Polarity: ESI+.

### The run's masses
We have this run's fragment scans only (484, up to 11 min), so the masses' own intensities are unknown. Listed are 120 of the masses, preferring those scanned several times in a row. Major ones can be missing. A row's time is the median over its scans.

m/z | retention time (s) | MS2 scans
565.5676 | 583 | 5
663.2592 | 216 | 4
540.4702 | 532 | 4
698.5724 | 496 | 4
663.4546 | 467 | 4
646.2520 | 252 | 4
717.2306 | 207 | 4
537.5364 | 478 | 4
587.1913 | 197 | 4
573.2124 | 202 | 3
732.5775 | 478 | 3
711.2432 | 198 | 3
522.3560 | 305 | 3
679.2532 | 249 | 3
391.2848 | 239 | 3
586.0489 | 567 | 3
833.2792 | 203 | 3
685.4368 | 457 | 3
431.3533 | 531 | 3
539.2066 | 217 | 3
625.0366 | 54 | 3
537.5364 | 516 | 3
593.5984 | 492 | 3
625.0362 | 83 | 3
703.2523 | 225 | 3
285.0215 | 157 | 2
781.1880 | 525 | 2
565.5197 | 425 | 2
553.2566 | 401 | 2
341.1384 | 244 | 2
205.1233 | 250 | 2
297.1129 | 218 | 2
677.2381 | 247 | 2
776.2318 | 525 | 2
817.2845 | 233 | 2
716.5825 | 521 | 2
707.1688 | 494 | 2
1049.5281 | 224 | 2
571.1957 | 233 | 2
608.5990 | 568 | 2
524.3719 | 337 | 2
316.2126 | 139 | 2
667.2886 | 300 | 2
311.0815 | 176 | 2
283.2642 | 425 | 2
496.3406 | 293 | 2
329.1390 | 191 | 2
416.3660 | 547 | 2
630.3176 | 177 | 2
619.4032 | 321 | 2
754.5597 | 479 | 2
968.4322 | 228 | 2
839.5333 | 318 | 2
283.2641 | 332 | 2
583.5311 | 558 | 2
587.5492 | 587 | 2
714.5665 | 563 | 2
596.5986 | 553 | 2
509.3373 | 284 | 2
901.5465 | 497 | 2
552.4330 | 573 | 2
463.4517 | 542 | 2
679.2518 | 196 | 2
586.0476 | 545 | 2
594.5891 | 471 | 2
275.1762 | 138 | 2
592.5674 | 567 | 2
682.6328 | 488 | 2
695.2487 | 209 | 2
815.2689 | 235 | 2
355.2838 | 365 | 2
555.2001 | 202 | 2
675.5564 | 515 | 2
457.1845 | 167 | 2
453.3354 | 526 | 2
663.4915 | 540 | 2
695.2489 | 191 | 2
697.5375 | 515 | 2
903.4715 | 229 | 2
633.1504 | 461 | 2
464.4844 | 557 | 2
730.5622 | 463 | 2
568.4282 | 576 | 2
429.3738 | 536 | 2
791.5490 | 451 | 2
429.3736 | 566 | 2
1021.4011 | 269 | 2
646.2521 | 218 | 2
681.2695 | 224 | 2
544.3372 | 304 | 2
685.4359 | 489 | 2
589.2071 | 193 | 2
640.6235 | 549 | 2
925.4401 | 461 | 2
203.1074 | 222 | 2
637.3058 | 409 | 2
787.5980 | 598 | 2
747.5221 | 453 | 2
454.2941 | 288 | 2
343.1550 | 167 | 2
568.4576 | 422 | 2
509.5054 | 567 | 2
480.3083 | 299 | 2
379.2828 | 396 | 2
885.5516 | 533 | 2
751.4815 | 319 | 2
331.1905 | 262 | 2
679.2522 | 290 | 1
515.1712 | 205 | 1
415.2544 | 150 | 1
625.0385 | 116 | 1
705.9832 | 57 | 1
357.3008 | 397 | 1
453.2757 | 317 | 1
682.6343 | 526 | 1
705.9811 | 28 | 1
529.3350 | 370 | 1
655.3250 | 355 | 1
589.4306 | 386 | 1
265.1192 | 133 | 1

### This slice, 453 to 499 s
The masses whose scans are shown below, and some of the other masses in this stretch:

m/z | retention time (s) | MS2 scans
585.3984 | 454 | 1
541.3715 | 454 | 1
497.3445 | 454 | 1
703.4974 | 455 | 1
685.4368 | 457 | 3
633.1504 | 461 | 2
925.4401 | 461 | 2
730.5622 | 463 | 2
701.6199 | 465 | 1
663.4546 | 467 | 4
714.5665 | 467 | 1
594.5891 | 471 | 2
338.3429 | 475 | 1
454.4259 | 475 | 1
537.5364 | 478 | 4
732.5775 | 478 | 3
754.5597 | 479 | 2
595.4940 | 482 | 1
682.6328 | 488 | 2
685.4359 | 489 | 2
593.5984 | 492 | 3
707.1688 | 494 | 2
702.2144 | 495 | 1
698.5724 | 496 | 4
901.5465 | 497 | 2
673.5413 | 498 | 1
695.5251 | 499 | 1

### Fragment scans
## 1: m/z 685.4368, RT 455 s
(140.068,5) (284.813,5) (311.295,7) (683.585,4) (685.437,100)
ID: The ion is C42H63NaO4P+. Another ion of the same compound would help confirm this.

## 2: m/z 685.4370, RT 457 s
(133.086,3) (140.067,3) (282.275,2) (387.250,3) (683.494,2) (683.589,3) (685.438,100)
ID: The ion is C42H63NaO4P+. Another ion of the same compound would help confirm this.

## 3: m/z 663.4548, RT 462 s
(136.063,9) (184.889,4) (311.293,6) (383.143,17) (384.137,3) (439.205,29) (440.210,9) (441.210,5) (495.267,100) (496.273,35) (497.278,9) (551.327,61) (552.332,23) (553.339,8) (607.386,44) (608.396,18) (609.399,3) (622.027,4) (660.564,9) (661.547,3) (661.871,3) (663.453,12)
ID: [M+H]+, C42H63O4P, c1cc(C(C)(C)C)cc(C(C)(C)C)c1OP(=O)(Oc1ccc(C(C)(C)C)cc1C(C)(C)C)Oc1ccc(C(C)(C)C)cc1C(C)(C)C, Tris(2,4-di-tert-butylphenyl)phosphate [level 2] No standard was run, so an isomer is possible.
Assigned peaks: 663.453 = C42H64O4P+ (precursor); 495.267 = C30H40O4P+ loss of C12H24; 439.205 = C26H32O4P+; 383.143 = C22H24O4P+

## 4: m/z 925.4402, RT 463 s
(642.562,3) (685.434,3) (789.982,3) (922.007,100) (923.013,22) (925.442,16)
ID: Best ion formula, uncertain: C44H70NaO19+. A better scan would help confirm this. Some main peaks are unassigned, so the spectrum may be mixed.

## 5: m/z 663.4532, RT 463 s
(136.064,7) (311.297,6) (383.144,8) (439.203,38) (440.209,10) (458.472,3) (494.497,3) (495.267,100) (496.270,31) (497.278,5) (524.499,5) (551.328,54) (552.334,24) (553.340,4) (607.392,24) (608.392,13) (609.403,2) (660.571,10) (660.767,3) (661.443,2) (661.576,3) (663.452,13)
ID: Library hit: Tris(2,4-di-tert-butylphenyl)phosphate; C42H63O4P; [M+H]+; C(C)(C)(C)c1ccc(OP(=O)(Oc2ccc(C(C)(C)C)cc2C(C)(C)C)Oc2ccc(C(C)(C)C)cc2C(C)(C)C)c(C(C)(C)C)c1. A positional isomer or stereoisomer could give the same spectrum.
Assigned peaks: 663.452 = C42H64O4P+ (precursor); 607.392 = C38H56O4P+ loss of C4H8; 495.267 = C30H40O4P+ loss of C12H24; 383.144 = C22H24O4P+

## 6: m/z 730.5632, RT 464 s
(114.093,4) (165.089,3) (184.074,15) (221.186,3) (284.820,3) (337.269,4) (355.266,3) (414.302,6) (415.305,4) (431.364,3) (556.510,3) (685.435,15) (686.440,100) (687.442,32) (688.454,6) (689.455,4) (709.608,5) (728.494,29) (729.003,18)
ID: The ion is C44H76NO7+. A better scan would help confirm this. Some main peaks are unassigned, so the spectrum may be mixed.

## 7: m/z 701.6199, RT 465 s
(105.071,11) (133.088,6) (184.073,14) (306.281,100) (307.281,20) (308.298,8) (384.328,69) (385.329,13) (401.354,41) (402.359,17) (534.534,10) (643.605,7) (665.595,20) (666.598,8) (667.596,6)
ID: Best ion formula, uncertain: C44H81N2O4+. (p = 0.52).
Assigned peaks: 643.605 = C43H79O3+ loss of CH2N2O; 401.354 = C26H45N2O+; 384.328 = C26H42NO+; 306.281 = C20H36NO+; 105.071 = C8H9+
Candidates for C44H80N2O4 [M+H]+, with the chance of each: CCCCCCC(O)CCCCCCCCCCC(=O)NCc1cccc(CNC(=O)CCCCCCCCCCC(O)CCCCCC)c1 (29%); other (71%)

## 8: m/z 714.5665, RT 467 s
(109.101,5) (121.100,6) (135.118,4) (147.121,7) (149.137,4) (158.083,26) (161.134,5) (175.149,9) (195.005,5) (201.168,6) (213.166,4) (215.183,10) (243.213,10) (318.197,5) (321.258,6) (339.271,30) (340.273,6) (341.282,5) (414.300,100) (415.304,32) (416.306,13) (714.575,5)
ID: Ion C44H76NO6+, likely [M+H]+ of C44H75NO6; structure open. A better scan would help confirm this. (p = 0.86).
Assigned peaks: 714.575 = C44H76NO6+ (precursor); 339.271 = C24H35O+; 321.258 = C24H33+; 243.213 = C18H27+; 175.149 = C13H19+; 161.134 = C12H17+; 158.083 = C7H12NO3+; 135.118 = C10H15+; 109.101 = C8H13+
Candidates for C44H75NO6 [M+H]+, with the chance of each: CCCCCCCCC=CCCCCCCCC(=O)OC1CCC2(C)C(CCC3C2CC(O)C2(C)C(C(C)CCC(=O)NCC(=O)O)CCC32)C1 (in silico) (12%); other (88%)

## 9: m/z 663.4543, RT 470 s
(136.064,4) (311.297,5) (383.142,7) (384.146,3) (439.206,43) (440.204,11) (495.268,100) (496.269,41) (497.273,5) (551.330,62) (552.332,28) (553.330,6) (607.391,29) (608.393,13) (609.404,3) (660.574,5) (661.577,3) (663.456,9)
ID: [M+H]+, C42H63O4P, c1c(C(C)(C)C)ccc(OP(=O)(Oc2ccc(C(C)(C)C)cc2C(C)(C)C)Oc2ccc(C(C)(C)C)cc2C(C)(C)C)c1C(C)(C)C, Tris(2,4-di-tert-butylphenyl)phosphate [level 2] Isomers are not excluded.
Assigned peaks: 663.456 = C42H64O4P+ (precursor); 551.330 = C34H48O4P+ loss of C8H16; 495.268 = C30H40O4P+ loss of C12H24; 439.206 = C26H32O4P+; 383.142 = C22H24O4P+

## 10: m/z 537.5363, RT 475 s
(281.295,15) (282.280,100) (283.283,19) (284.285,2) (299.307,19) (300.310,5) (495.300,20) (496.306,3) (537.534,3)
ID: [M+H]+ of C34H68N2O2; a weak lead is N-[2-(hexadecanoylamino)ethyl]hexadecanamide, CCCCCCCCCCCCCCCC(=O)NCCNC(=O)CCCCCCCCCCCCCCC or something close to it. (p = 0.67).
Assigned peaks: 537.534 = C34H69N2O2+ (precursor); 299.307 = C18H39N2O+; 282.280 = C18H36NO+; 281.295 = C18H37N2+

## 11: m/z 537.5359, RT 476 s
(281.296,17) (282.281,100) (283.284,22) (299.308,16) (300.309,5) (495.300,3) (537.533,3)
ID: [M+H]+ of C34H68N2O2; a weak lead is N-[2-(hexadecanoylamino)ethyl]hexadecanamide, CCCCCCCCCCCCCCCC(=O)NCCNC(=O)CCCCCCCCCCCCCCC or something close to it. (p = 0.68).
Assigned peaks: 537.533 = C34H69N2O2+ (precursor); 299.308 = C18H39N2O+; 282.281 = C18H36NO+; 281.296 = C18H37N2+

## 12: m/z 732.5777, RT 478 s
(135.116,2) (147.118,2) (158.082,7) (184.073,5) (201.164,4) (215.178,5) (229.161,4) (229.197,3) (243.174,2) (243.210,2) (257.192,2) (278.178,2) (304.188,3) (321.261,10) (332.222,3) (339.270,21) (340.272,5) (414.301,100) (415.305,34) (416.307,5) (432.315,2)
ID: Ion C44H78NO7+, likely [M+H]+ of C44H77NO7; structure open. (p = 0.87).
Assigned peaks: 414.301 = C26H40NO3+; 339.270 = C24H35O+; 158.082 = C7H12NO3+
Candidates for C44H77NO7 [M+H]+, with the chance of each: CCCCCCC(O)CCCCCCCCCCC(=O)OC1CCC2(C)C(CCC3C2CC(O)C2(C)C(C(C)CCC(=O)NCC(=O)O)CCC32)C1 (in silico) (16%); other (84%)

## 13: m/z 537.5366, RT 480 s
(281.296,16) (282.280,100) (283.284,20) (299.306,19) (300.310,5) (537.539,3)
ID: [M+H]+ of C34H68N2O2; a weak lead is N-[2-(hexadecanoylamino)ethyl]hexadecanamide, CCCCCCCCCCCCCCCC(=O)NCCNC(=O)CCCCCCCCCCCCCCC or something close to it. (p = 0.68).
Assigned peaks: 537.539 = C34H69N2O2+ (precursor); 299.306 = C18H39N2O+; 282.280 = C18H36NO+; 281.296 = C18H37N2+

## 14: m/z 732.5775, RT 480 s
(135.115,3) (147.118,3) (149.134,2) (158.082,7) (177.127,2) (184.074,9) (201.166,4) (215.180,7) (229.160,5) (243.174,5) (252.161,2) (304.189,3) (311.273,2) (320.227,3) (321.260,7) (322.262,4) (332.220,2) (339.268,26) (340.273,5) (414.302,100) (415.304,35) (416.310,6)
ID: Ion C44H78NO7+, likely [M+H]+ of C44H77NO7; structure open. (p = 0.87).
Assigned peaks: 414.302 = C26H40NO3+; 339.268 = C24H35O+; 321.260 = C24H33+; 229.160 = C16H21O+; 215.180 = C16H23+; 158.082 = C7H12NO3+
Candidates for C44H77NO7 [M+H]+, with the chance of each: CCCCCCC(O)CCCCCCCCCCC(=O)OC1CCC2(C)C(CCC3C2CC(O)C2(C)C(C(C)CCC(=O)NCC(=O)O)CCC32)C1 (in silico) (16%); other (84%)

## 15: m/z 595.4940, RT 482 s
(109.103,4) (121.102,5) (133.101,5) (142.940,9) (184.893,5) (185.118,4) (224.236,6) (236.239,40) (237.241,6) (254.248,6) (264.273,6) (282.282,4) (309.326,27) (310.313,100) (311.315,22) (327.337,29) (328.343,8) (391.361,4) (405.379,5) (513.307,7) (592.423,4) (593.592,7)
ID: Best ion formula, uncertain: C36H67O6+. A better scan would help confirm this. Some main peaks are unassigned, so the spectrum may be mixed.

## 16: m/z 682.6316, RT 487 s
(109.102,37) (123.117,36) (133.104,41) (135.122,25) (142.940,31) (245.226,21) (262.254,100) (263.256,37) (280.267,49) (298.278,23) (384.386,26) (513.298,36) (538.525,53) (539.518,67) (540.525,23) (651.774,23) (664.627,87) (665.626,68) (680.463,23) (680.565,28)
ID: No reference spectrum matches. Formula: undetermined. Fragments with one fitting formula: 123.117 C9H15+, 109.102 C8H13+.

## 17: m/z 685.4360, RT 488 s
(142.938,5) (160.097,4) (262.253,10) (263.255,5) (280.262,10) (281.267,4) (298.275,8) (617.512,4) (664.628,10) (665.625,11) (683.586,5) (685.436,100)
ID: Best ion formula, uncertain: C42H63NaO4P+. Another ion of the same compound would help confirm this.

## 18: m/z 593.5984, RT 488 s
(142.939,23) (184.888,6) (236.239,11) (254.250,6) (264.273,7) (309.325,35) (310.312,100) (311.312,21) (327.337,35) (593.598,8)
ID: Best ion formula, uncertain: C38H77N2O2+. A better scan would help confirm this.

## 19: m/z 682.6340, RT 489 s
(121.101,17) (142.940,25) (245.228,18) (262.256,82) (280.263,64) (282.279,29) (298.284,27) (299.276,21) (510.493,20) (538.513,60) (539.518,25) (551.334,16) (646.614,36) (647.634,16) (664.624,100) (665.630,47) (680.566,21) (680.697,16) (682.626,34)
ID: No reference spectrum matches. Formula: undetermined. Neutral losses: H2O to 664.624, 2 H2O to 646.614.

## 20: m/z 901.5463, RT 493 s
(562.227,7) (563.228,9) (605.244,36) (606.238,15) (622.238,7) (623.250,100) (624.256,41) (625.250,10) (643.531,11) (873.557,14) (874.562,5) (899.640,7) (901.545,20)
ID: [M+H]+ of C55H72N4O7; a weak lead is C=CC1=C(C)C2=NC1=CC1=NC(=C(CC)C1=CO)C=c1[nH]c3c(c1C)C(=O)C(O)(C(=O)OC)C=3C1=NC(=C2)C(C)C1CCC(=O)OCC=C(C)CCCC(C)CCCC(C)CCCC(C)C or something close to it. (p = 0.57).
Assigned peaks: 901.545 = C55H73N4O7+ (precursor); 873.557 = C54H73N4O6+ loss of CO; 623.250 = C35H35N4O7+; 606.238 = C36H34N2O7+•; 605.244 = C35H33N4O6+; 562.227 = C35H32NO6+

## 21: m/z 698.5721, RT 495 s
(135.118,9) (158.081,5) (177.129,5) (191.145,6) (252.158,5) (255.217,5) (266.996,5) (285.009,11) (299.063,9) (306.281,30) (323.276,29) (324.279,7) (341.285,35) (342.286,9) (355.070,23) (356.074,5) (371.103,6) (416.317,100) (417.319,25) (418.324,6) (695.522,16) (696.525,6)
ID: [M+H]+ of C44H75NO5; a weak lead is CCCCCCCCC=CCCCCCCCC(=O)OC1CCC2(C)C(CCC3C2CCC2(C)C(C(C)CCC(=O)NCC(=O)O)CCC32)C1 or something close to it. (p = 0.54).
Assigned peaks: 416.317 = C26H42NO3+; 341.285 = C24H37O+; 323.276 = C24H35+; 306.281 = C20H36NO+; 177.129 = C12H17O+; 158.081 = C7H12NO3+; 135.118 = C10H15+

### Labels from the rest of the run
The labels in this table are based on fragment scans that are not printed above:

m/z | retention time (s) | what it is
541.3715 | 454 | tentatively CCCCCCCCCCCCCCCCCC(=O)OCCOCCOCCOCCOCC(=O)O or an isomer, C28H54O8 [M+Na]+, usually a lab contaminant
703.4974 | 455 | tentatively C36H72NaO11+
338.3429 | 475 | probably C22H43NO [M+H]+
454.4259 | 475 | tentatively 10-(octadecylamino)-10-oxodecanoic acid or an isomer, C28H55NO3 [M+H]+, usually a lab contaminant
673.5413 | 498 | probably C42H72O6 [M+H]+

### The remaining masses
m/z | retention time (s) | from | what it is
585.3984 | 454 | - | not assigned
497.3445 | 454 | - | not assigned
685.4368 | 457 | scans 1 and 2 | probably C42H63NaO4P+
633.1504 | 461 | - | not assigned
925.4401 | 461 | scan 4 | tentatively C44H70NaO19+ (the spectrum may be mixed)
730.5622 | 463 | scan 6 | probably C44H76NO7+ (the spectrum may be mixed)
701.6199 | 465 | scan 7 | tentatively C44H81N2O4+
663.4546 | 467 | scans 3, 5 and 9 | putatively Tris(2,4-di-tert-butylphenyl)phosphate, C42H63O4P [M+H]+, usually a lab contaminant
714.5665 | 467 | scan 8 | probably C44H75NO6 [M+H]+
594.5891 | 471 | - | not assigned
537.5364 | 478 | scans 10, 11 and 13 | tentatively N-[2-(hexadecanoylamino)ethyl]hexadecanamide or an isomer, C34H68N2O2 [M+H]+, usually a lab contaminant
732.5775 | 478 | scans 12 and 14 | probably C44H77NO7 [M+H]+
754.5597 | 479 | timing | probably [M+Na]+ of the molecule that gives 732.5775 (C44H77NO7)
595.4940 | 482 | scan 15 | tentatively C36H67O6+ (the spectrum may be mixed)
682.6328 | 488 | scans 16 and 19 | not assigned
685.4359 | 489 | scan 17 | tentatively C42H63NaO4P+
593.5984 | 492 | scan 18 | tentatively C38H77N2O2+
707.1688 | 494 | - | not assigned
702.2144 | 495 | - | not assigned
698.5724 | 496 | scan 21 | tentatively CCCCCCCCC=CCCCCCCCC(=O)OC1CCC2(C)C(CCC3C2CCC2(C)C(C(C)CCC(=O)NCC(=O)O)CCC32)C1 or an isomer, C44H75NO5 [M+H]+
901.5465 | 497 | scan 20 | tentatively C=CC1=C(C)C2=NC1=CC1=NC(=C(CC)C1=CO)C=c1[nH]c3c(c1C)C(=O)C(O)(C(=O)OC)C=3C1=NC(=C2)C(C)C1CCC(=O)OCC=C(C)CCCC(C)CCCC(C)CCCC(C)C or an isomer, C55H72N4O7 [M+H]+
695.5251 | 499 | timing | probably [M+Na]+ of the molecule that gives 673.5413 (C42H72O6)

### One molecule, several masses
- At 478 s, 2 masses probably come from one molecule, C44H77NO7: 732.5775 [M+H]+ and 754.5597 [M+Na]+.
- At 498 s, 2 masses probably come from one molecule, C42H72O6: 673.5413 [M+H]+ and 695.5251 [M+Na]+.